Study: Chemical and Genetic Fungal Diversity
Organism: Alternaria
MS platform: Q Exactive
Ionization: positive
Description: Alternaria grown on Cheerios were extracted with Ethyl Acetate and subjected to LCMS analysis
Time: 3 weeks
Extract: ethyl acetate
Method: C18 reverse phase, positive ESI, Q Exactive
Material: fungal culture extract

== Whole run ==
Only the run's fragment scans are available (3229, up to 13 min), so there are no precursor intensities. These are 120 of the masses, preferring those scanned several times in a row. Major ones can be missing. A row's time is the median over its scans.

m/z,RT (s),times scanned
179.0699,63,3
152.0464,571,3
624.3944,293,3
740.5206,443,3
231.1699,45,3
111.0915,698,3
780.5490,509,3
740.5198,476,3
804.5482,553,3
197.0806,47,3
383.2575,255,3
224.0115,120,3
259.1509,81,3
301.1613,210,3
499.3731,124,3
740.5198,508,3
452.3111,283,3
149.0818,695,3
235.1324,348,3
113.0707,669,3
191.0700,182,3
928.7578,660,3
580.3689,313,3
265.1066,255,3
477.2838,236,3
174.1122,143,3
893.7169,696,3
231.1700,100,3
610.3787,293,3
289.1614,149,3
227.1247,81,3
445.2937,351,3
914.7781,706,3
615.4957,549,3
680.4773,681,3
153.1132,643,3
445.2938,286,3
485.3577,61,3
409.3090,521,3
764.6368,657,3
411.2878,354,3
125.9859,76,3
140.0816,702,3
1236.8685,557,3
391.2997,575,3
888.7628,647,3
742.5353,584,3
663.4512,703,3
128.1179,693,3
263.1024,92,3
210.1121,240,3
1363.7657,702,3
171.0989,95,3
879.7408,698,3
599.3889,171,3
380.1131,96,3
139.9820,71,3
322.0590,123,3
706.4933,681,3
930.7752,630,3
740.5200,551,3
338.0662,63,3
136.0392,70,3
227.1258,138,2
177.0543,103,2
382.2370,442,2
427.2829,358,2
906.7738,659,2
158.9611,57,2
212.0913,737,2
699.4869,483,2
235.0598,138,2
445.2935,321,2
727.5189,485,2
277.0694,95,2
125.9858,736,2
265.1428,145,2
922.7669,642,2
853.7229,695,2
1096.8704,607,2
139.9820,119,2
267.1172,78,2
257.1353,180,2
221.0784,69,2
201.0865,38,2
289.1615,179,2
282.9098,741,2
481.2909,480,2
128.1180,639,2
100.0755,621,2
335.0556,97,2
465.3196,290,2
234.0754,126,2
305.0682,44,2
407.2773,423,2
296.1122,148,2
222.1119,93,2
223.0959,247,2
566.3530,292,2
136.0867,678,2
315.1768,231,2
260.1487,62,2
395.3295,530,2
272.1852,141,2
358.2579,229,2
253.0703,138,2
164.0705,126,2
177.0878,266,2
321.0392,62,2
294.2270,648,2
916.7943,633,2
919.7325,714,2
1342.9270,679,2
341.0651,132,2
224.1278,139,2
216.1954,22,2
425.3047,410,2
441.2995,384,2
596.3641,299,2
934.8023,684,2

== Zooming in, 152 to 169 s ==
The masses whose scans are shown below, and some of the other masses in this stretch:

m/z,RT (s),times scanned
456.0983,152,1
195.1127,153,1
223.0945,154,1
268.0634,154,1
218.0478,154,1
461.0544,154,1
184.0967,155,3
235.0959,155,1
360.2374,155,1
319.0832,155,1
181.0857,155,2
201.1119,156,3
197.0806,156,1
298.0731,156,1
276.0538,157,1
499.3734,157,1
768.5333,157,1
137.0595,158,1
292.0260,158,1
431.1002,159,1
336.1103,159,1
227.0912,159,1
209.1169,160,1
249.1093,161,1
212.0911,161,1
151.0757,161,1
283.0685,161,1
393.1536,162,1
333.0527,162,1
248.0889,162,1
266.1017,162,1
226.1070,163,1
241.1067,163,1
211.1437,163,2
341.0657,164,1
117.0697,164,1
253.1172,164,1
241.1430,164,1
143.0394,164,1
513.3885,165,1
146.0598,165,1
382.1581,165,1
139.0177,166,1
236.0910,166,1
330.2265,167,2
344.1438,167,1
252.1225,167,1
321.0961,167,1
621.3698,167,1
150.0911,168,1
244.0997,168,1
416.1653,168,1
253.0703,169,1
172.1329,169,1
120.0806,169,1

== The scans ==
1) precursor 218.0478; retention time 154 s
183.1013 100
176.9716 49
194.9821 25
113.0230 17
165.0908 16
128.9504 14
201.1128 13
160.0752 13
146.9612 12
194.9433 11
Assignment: Low-mass fragments fit 113.0230 C5H5O3+.

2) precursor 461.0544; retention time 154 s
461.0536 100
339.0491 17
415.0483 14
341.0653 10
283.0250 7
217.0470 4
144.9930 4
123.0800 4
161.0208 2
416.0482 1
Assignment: Precursor loses CH2O2 to 415.0483. Low-mass fragments fit 123.0800 C8H11O+.

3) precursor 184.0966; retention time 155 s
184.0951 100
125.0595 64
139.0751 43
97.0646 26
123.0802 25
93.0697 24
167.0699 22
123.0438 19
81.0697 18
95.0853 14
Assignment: Ion C9H14NO3+, likely [M+H]+ of C9H13NO3; structure open.
Ranked candidates for C9H13NO3 [M+H]+: 0.19 3-Aipta, CC(=O)C1=C(O)C(C(C)C)NC1=O | 0.81 not listed
Assigned peaks: 81.0697 C6H9+ | 93.0697 C7H9+ (loss of C2H5NO3) | 95.0853 C7H11+ (loss of C2H3NO3) | 97.0646 C6H9O+ (loss of C3H5NO2) | 123.0438 C7H7O2+ (loss of C2H7NO) | 123.0802 C8H11O+ (loss of CH3NO2) | 125.0595 C7H9O2+ (loss of C2H5NO) | 139.0751 C8H11O2+ (loss of CH3NO) | 167.0699 C9H11O3+ (loss of NH3) | 184.0951 C9H14NO3+ (precursor)

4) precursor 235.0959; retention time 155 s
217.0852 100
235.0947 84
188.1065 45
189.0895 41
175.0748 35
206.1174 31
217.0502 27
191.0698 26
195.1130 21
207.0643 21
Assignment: Precursor loses H2O to 217.0852, C2H4 to 207.0643, CH2O2 to 189.0895, C2H4O2 to 175.0748.

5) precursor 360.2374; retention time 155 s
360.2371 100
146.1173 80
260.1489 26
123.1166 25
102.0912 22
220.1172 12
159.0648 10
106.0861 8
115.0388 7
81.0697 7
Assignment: Ion C18H34NO6+, likely [M+H]+ of C18H33NO6; structure open.
Ranked candidates for C18H33NO6 [M+H]+: 0.04 COC(=O)CCC(=O)OC1CC(C)(C)N(OCC(C)(C)O)C(C)(C)C1 | 0.03 CC(C)(O)CON1C(C)(C)CC(OC(=O)CCCC(=O)O)CC1(C)C | 0.03 CC1(C)CC(O)CC(C)(C)N1CCOCCOC(=O)CCCC(=O)O (in silico) | 0.90 not listed
Assigned peaks: 81.0697 C6H9+ | 102.0912 C5H12NO+ | 106.0861 C4H12NO2+ | 115.0388 C5H7O3+ | 123.1166 C9H15+ | 146.1173 C7H16NO2+ | 159.0648 C7H11O4+ | 220.1172 C9H18NO5+ | 260.1489 C12H22NO5+ | 360.2371 C18H34NO6+ (precursor)

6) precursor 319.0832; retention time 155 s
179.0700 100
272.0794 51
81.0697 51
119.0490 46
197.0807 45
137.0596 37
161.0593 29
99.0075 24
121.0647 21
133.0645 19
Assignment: Best ion formula, uncertain: C13H19O7S+. Another ion of the same compound would help confirm this.
Assigned peaks: 81.0697 C6H9+ | 99.0075 C4H3O3+ | 119.0490 C8H7O+ | 121.0647 C8H9O+ | 133.0645 C9H9O+ | 137.0596 C8H9O2+ | 161.0593 C10H9O2+ | 179.0700 C10H11O3+ | 197.0807 C10H13O4+

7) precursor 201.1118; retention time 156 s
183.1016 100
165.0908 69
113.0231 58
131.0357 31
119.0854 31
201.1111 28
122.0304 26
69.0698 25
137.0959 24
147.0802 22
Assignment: The ion is C10H17O4+.
Assigned peaks: 69.0698 C5H9+ | 113.0231 C5H5O3+ (loss of C5H12O) | 119.0854 C9H11+ | 137.0959 C9H13O+ (loss of CH2O2 + H2O) | 147.0802 C10H11O+ (loss of 3 H2O) | 165.0908 C10H13O2+ (loss of 2 H2O) | 183.1016 C10H15O3+ (loss of H2O) | 201.1111 C10H17O4+ (precursor)

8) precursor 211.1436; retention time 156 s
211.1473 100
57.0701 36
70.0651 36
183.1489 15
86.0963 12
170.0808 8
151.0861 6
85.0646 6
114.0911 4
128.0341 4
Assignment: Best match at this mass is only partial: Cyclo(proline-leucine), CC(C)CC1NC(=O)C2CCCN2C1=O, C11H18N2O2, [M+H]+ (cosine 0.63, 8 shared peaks). Ranked ion formulas (unconfirmed): C11H19N2O2+ 0.87. Under C11H19N2O2+: assigned product ions: 183.1489 C10H19N2O+, 151.0861 C8H11N2O+, 114.0911 C6H12NO+, 86.0963 C5H12N+, 85.0646 C5H9O+, 70.0651 C4H8N+, 57.0701 C4H9+. Precursor loses CO to 183.1489.

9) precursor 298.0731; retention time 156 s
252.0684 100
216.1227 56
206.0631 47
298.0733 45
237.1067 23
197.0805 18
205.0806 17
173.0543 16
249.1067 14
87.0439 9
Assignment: Ion C13H16NO5S+, likely [M+H]+ of C13H15NO5S; structure open.
Assigned peaks: 87.0439 C4H7O2+ | 197.0805 C10H13O4+ | 206.0631 C11H12NOS+ (loss of C2H4O4) | 252.0684 C12H14NO3S+ (loss of CH2O2) | 298.0733 C13H16NO5S+ (precursor)

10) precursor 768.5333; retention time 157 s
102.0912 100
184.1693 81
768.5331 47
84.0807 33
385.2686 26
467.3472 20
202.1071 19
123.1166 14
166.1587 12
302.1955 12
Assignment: Low-mass fragments fit 166.1587 C11H20N+, 123.1166 C9H15+, 102.0912 C5H12NO+, 84.0807 C5H10N+. Often a marker: 84.0807 (lysine or pipecolate immonium); isomers are possible.

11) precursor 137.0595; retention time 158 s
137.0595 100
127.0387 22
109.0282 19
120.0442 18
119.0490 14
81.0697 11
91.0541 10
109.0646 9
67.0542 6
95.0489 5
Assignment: The ion is C8H9O2+.
Assigned peaks: 67.0542 C5H7+ (loss of C3H2O2) | 81.0697 C6H9+ (loss of C2O2) | 91.0541 C7H7+ (loss of CH2O2) | 95.0489 C6H7O+ (loss of C2H2O) | 109.0282 C6H5O2+ (loss of C2H4) | 109.0646 C7H9O+ (loss of CO) | 119.0490 C8H7O+ (loss of H2O) | 137.0595 C8H9O2+ (precursor)

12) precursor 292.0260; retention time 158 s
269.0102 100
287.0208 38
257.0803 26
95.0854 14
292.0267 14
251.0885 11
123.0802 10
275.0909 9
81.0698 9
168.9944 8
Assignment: Probably not a sample metabolite as such: calcium adduct ion, CaC9H15NO5Cl+.

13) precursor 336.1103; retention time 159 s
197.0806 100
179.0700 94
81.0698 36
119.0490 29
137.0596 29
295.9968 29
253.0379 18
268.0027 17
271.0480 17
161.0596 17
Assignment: Ion C13H22NO7S+, likely [M+NH4]+ of C13H18O7S; structure open.
Assigned peaks: 81.0698 C6H9+ | 119.0490 C8H7O+ | 137.0596 C8H9O2+ | 161.0596 C10H9O2+ | 179.0700 C10H11O3+ | 197.0806 C10H13O4+ | 253.0379 C8H13O7S+ (loss of C5H9N)

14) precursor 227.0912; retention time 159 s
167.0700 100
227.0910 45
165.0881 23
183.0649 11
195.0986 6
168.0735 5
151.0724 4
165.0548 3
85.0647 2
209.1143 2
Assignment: Ion C11H15O5+, likely [M+H]+ of C11H14O5; structure open.
Assigned peaks: 167.0700 C9H11O3+ (loss of C2H4O2) | 183.0649 C9H11O4+ (loss of C2H4O) | 227.0910 C11H15O5+ (precursor)

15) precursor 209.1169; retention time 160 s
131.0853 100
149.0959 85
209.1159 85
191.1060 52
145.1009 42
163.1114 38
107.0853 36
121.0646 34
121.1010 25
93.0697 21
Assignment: The ion is C12H17O3+.
Assigned peaks: 93.0697 C7H9+ | 107.0853 C8H11+ | 121.0646 C8H9O+ (loss of C4H8O2) | 121.1010 C9H13+ (loss of C3H4O3) | 131.0853 C10H11+ (loss of C2H6O3) | 145.1009 C11H13+ (loss of CH2O2 + H2O) | 149.0959 C10H13O+ (loss of C2H4O2) | 163.1114 C11H15O+ (loss of CH2O2) | 191.1060 C12H15O2+ (loss of H2O) | 209.1159 C12H17O3+ (precursor)

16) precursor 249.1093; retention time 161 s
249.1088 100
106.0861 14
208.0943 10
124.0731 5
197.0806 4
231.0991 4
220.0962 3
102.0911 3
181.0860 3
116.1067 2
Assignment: The ion is C12H18NaO4+. Another ion of the same compound would help confirm this.

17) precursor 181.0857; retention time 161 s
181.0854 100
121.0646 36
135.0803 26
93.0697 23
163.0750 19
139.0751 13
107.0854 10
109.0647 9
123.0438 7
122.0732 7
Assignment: The ion is C10H13O3+.
Assigned peaks: 93.0697 C7H9+ (loss of C3H4O3) | 107.0854 C8H11+ (loss of C2H2O3) | 109.0647 C7H9O+ (loss of C3H4O2) | 121.0646 C8H9O+ (loss of C2H4O2) | 122.0732 C8H10O+• | 123.0438 C7H7O2+ (loss of C3H6O) | 135.0803 C9H11O+ (loss of CH2O2) | 139.0751 C8H11O2+ (loss of C2H2O) | 163.0750 C10H11O2+ (loss of H2O) | 181.0854 C10H13O3+ (precursor)

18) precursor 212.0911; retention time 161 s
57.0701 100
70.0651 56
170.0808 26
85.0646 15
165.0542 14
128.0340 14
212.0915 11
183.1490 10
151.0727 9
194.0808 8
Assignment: The ion is C10H14NO4+.
Assigned peaks: 57.0701 C4H9+ | 70.0651 C4H8N+ | 85.0646 C5H9O+ | 128.0340 C5H6NO3+ (loss of C5H8O) | 165.0542 C9H9O3+ (loss of CH5NO) | 170.0808 C8H12NO3+ (loss of C2H2O) | 194.0808 C10H12NO3+ (loss of H2O) | 212.0915 C10H14NO4+ (precursor)

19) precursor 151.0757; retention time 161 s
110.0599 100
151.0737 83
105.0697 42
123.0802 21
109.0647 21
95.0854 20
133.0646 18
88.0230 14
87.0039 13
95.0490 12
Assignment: The ion is C9H11O2+.
Assigned peaks: 95.0490 C6H7O+ (loss of C3H4O) | 95.0854 C7H11+ (loss of C2O2) | 105.0697 C8H9+ (loss of CH2O2) | 109.0647 C7H9O+ (loss of C2H2O) | 123.0802 C8H11O+ (loss of CO) | 133.0646 C9H9O+ (loss of H2O) | 151.0737 C9H11O2+ (precursor)

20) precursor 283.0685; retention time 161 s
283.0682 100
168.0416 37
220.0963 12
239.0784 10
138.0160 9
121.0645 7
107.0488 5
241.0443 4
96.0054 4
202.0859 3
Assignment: Best ion formula, uncertain: C13H12N2NaO4+.
Assigned peaks: 96.0054 C2H3NNaO2+ | 107.0488 C7H7O+ | 121.0645 C8H9O+ | 138.0160 C4H5NNaO3+ | 168.0416 C9H7NNaO+ | 202.0859 C12H12NO2+ (loss of CNNaO2) | 239.0784 C12H12N2NaO2+ (loss of CO2) | 283.0682 C13H12N2NaO4+ (precursor)

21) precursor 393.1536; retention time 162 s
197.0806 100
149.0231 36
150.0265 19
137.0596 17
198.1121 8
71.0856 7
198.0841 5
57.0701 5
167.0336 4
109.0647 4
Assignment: The ion is C20H25O8+.
Assigned peaks: 57.0701 C4H9+ | 71.0856 C5H11+ | 137.0596 C8H9O2+ | 149.0231 C8H5O3+ | 197.0806 C10H13O4+

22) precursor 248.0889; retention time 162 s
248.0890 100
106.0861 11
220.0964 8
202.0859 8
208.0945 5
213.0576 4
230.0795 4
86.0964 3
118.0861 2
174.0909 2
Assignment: Ion C11H15NNaO4+, likely [M+Na]+ of C11H15NO4; structure open.
Assigned peaks: 86.0964 C5H12N+ | 106.0861 C4H12NO2+ | 118.0861 C5H12NO2+ | 174.0909 C11H12NO+ | 248.0890 C11H15NNaO4+ (precursor)

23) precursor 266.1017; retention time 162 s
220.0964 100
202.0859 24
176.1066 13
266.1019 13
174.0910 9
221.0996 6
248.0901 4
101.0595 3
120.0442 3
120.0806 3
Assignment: Ion C13H16NO5+, likely [M+H]+ of C13H15NO5; structure open.
Ranked candidates for C13H15NO5 [M+H]+: 0.14 CC1(C)CC(=O)C2=C(C1)NC=C(C(=O)O)C2C(=O)O | 0.86 not listed
Assigned peaks: 174.0910 C11H12NO+ (loss of C2H4O4) | 176.1066 C11H14NO+ (loss of C2H2O4) | 202.0859 C12H12NO2+ (loss of CH2O2 + H2O) | 220.0964 C12H14NO3+ (loss of CH2O2) | 266.1019 C13H16NO5+ (precursor)

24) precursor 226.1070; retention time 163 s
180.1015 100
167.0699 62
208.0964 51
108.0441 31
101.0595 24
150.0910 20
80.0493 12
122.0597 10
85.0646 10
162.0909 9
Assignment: Elutes with scan 22, and together they fit one molecule, C11H15NO4, as [M+Na]+ there and [M+H]+ here. The ion is then C11H16NO4+.
Ranked candidates for C11H15NO4 [M+H]+: 0.11 5-[2-formyl-5-(hydroxymethyl)pyrrol-1-yl]pentanoic acid, O=Cc1ccc(CO)n1CCCCC(=O)O (in silico) | 0.89 not listed
Assigned peaks: 80.0493 C5H6N+ | 85.0646 C5H9O+ | 101.0595 C5H9O2+ | 108.0441 C6H6NO+ | 122.0597 C7H8NO+ | 150.0910 C9H12NO+ (loss of C2H4O3) | 162.0909 C10H12NO+ (loss of CH2O2 + H2O) | 167.0699 C9H11O3+ (loss of C2H5NO) | 180.1015 C10H14NO2+ (loss of CH2O2) | 208.0964 C11H14NO3+ (loss of H2O)

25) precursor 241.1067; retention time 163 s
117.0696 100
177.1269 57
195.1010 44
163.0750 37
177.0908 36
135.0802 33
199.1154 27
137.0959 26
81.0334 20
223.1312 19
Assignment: Ion C12H17O5+, likely [M+H]+ of C12H16O5; structure open.
Ranked candidates for C12H16O5 [M+H]+: 0.18 2-carboxyethyl-5-furanpentanoic acid, O=C(O)CCCCc1ccc(CCC(=O)O)o1 | 0.04 3-methyl-5-carboxypropyl-2-furanpropanoic acid, Cc1cc(CCCC(=O)O)oc1CCC(=O)O | 0.78 not listed
Assigned peaks: 81.0334 C5H5O+ | 117.0696 C9H9+ | 135.0802 C9H11O+ | 137.0959 C9H13O+ | 163.0750 C10H11O2+ (loss of C2H6O3) | 177.0908 C11H13O2+ (loss of CH2O2 + H2O) | 195.1010 C11H15O3+ (loss of CH2O2)

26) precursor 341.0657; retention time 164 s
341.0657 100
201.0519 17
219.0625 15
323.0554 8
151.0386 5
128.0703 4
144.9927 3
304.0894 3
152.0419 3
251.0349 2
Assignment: Appears at about the same time as scan 13, and the two masses fit one molecule, C13H18O7S, as [M+NH4]+ there and [M+Na]+ here. From this scan alone: Precursor loses H2O to 323.0554. Low-mass fragments fit 128.0703 C6H10NO2+.

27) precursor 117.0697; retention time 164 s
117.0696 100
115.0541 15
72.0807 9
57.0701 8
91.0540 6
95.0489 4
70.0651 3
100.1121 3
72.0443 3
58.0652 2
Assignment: Low-mass fragments fit 115.0541 C9H7+, 91.0540 C7H7+. Often a marker: 91.0540 (benzyl or tropylium); isomers are possible.

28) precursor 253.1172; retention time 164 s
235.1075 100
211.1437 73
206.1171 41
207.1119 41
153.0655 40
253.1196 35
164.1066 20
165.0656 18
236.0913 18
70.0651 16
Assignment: The ion is C12H17N2O4+.
Assigned peaks: 70.0651 C4H8N+ | 153.0655 C7H9N2O2+ | 164.1066 C10H14NO+ (loss of C2H3NO3) | 165.0656 C8H9N2O2+ (loss of C4H8O2) | 207.1119 C11H15N2O2+ (loss of CH2O2) | 235.1075 C12H15N2O3+ (loss of H2O) | 236.0913 C12H14NO4+ (loss of NH3) | 253.1196 C12H17N2O4+ (precursor)

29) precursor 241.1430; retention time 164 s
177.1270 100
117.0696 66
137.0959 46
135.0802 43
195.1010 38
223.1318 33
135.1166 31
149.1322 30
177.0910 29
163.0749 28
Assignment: Ion C13H21O4+, likely [M+H]+ of C13H20O4; structure open.
Assigned peaks: 117.0696 C9H9+ | 135.0802 C9H11O+ | 135.1166 C10H15+ | 137.0959 C9H13O+ | 149.1322 C11H17+ (loss of C2H4O4) | 163.0749 C10H11O2+ | 177.0910 C11H13O2+ | 177.1270 C12H17O+ (loss of CH2O2 + H2O) | 195.1010 C11H15O3+ (loss of C2H6O) | 223.1318 C13H19O3+ (loss of H2O)

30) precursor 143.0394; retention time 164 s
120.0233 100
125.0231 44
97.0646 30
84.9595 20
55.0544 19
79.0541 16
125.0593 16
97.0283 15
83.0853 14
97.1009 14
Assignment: Low-mass fragments fit 97.0646 C6H9O+, 79.0541 C6H7+.

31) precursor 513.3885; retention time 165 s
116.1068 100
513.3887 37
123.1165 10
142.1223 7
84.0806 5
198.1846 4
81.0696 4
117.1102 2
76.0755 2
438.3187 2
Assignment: The ion is C28H53N2O6+.
Assigned peaks: 81.0696 C6H9+ | 84.0806 C5H10N+ | 116.1068 C6H14NO+ | 123.1165 C9H15+ | 142.1223 C8H16NO+ | 198.1846 C12H24NO+ | 513.3887 C28H53N2O6+ (precursor)

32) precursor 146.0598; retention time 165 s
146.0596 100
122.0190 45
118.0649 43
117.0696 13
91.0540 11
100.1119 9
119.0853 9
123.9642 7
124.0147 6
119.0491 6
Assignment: Best ion formula, uncertain: C9H8NO+.

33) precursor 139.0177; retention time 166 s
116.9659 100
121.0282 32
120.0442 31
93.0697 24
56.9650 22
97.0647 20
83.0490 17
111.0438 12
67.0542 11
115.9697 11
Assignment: No annotation.

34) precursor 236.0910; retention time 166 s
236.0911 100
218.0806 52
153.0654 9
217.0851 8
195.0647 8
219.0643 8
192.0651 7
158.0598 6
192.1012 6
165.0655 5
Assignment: The ion is C12H14NO4+.
Assigned peaks: 158.0598 C10H8NO+ (loss of C2H6O3) | 192.0651 C10H10NO3+ (loss of C2H4O) | 192.1012 C11H14NO2+ (loss of CO2) | 195.0647 C10H11O4+ (loss of C2H3N) | 218.0806 C12H12NO3+ (loss of H2O) | 219.0643 C12H11O4+ (loss of NH3) | 236.0911 C12H14NO4+ (precursor)

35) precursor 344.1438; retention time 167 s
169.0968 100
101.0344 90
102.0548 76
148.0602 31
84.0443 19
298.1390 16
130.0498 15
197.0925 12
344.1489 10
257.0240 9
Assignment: Ion C14H22N3O7+, likely [M+H]+ of C14H21N3O7; structure open. Likely class: Carboxylic acids and derivatives.
Assigned peaks: 84.0443 C4H6NO+ | 101.0344 C3H5N2O2+ | 102.0548 C4H8NO2+ | 130.0498 C5H8NO3+ | 148.0602 C5H10NO4+ | 169.0968 C8H13N2O2+ | 197.0925 C9H13N2O3+ | 298.1390 C13H20N3O5+ (loss of CH2O2)

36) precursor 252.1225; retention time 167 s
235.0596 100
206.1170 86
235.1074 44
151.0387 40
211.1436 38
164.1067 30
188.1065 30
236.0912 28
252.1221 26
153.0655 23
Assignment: Ion C13H18NO4+, likely [M+H]+ of C13H17NO4; structure open.
Assigned peaks: 151.0387 C8H7O3+ | 164.1067 C10H14NO+ (loss of C3H4O3) | 188.1065 C12H14NO+ (loss of CH2O2 + H2O) | 206.1170 C12H16NO2+ (loss of CH2O2) | 236.0912 C12H14NO4+ (loss of CH4) | 252.1221 C13H18NO4+ (precursor)

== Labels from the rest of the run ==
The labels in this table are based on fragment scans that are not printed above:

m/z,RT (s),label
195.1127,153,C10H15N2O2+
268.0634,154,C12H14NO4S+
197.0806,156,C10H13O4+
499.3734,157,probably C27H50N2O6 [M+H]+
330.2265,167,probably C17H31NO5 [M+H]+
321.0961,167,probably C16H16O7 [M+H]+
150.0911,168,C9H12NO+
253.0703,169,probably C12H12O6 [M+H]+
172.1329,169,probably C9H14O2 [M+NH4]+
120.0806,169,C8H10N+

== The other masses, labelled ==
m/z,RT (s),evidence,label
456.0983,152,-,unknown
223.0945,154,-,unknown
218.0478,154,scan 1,unknown
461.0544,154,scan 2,unknown
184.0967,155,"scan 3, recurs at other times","probably C9H13NO3 [M+H]+ (perhaps background, or a peak's tail)"
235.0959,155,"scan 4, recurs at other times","unknown (perhaps background, or a peak's tail)"
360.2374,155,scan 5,probably C18H33NO6 [M+H]+
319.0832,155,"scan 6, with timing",probably [M+H]+ of the molecule that gives 336.1103 (C13H18O7S)
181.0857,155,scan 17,C10H13O3+
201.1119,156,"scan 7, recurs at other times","C10H17O4+ (perhaps background, or a peak's tail)"
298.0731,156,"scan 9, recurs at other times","probably C13H15NO5S [M+H]+ (perhaps background, or a peak's tail)"
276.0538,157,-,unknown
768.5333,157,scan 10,unknown
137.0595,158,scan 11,C8H9O2+
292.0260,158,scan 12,probably a calcium adduct ion
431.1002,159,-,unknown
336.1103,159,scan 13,probably C13H18O7S [M+NH4]+
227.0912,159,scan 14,probably C11H14O5 [M+H]+
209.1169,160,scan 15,C12H17O3+
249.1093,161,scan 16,probably C12H18NaO4+
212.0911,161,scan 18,C10H14NO4+
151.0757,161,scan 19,C9H11O2+
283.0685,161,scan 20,tentatively C13H12N2NaO4+
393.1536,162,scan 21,C20H25O8+
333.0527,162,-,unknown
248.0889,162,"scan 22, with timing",probably [M+Na]+ of the molecule that gives 226.1070 (C11H15NO4)
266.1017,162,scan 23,probably C13H15NO5 [M+H]+
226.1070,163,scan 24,probably C11H15NO4 [M+H]+
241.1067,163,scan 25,probably C12H16O5 [M+H]+
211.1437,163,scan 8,unknown
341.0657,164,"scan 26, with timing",probably [M+Na]+ of the molecule that gives 336.1103 (C13H18O7S)
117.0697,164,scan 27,unknown
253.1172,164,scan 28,C12H17N2O4+
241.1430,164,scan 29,probably C13H20O4 [M+H]+
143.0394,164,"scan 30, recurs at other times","unknown (perhaps background, or a peak's tail)"
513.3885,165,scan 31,C28H53N2O6+
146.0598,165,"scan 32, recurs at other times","tentatively C9H8NO+ (perhaps background, or a peak's tail)"
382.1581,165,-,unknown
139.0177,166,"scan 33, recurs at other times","unknown (perhaps background, or a peak's tail)"
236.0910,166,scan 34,C12H14NO4+
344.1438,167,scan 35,probably C14H21N3O7 [M+H]+
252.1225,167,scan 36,probably C13H17NO4 [M+H]+
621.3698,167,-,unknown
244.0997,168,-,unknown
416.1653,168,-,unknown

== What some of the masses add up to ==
- At 159 s, 3 masses probably come from one molecule, C13H18O7S: 336.1103 [M+NH4]+, 319.0832 [M+H]+ and 341.0657 [M+Na]+.
- At 163 s, 2 masses probably come from one molecule, C11H15NO4: 226.1070 [M+H]+ and 248.0889 [M+Na]+.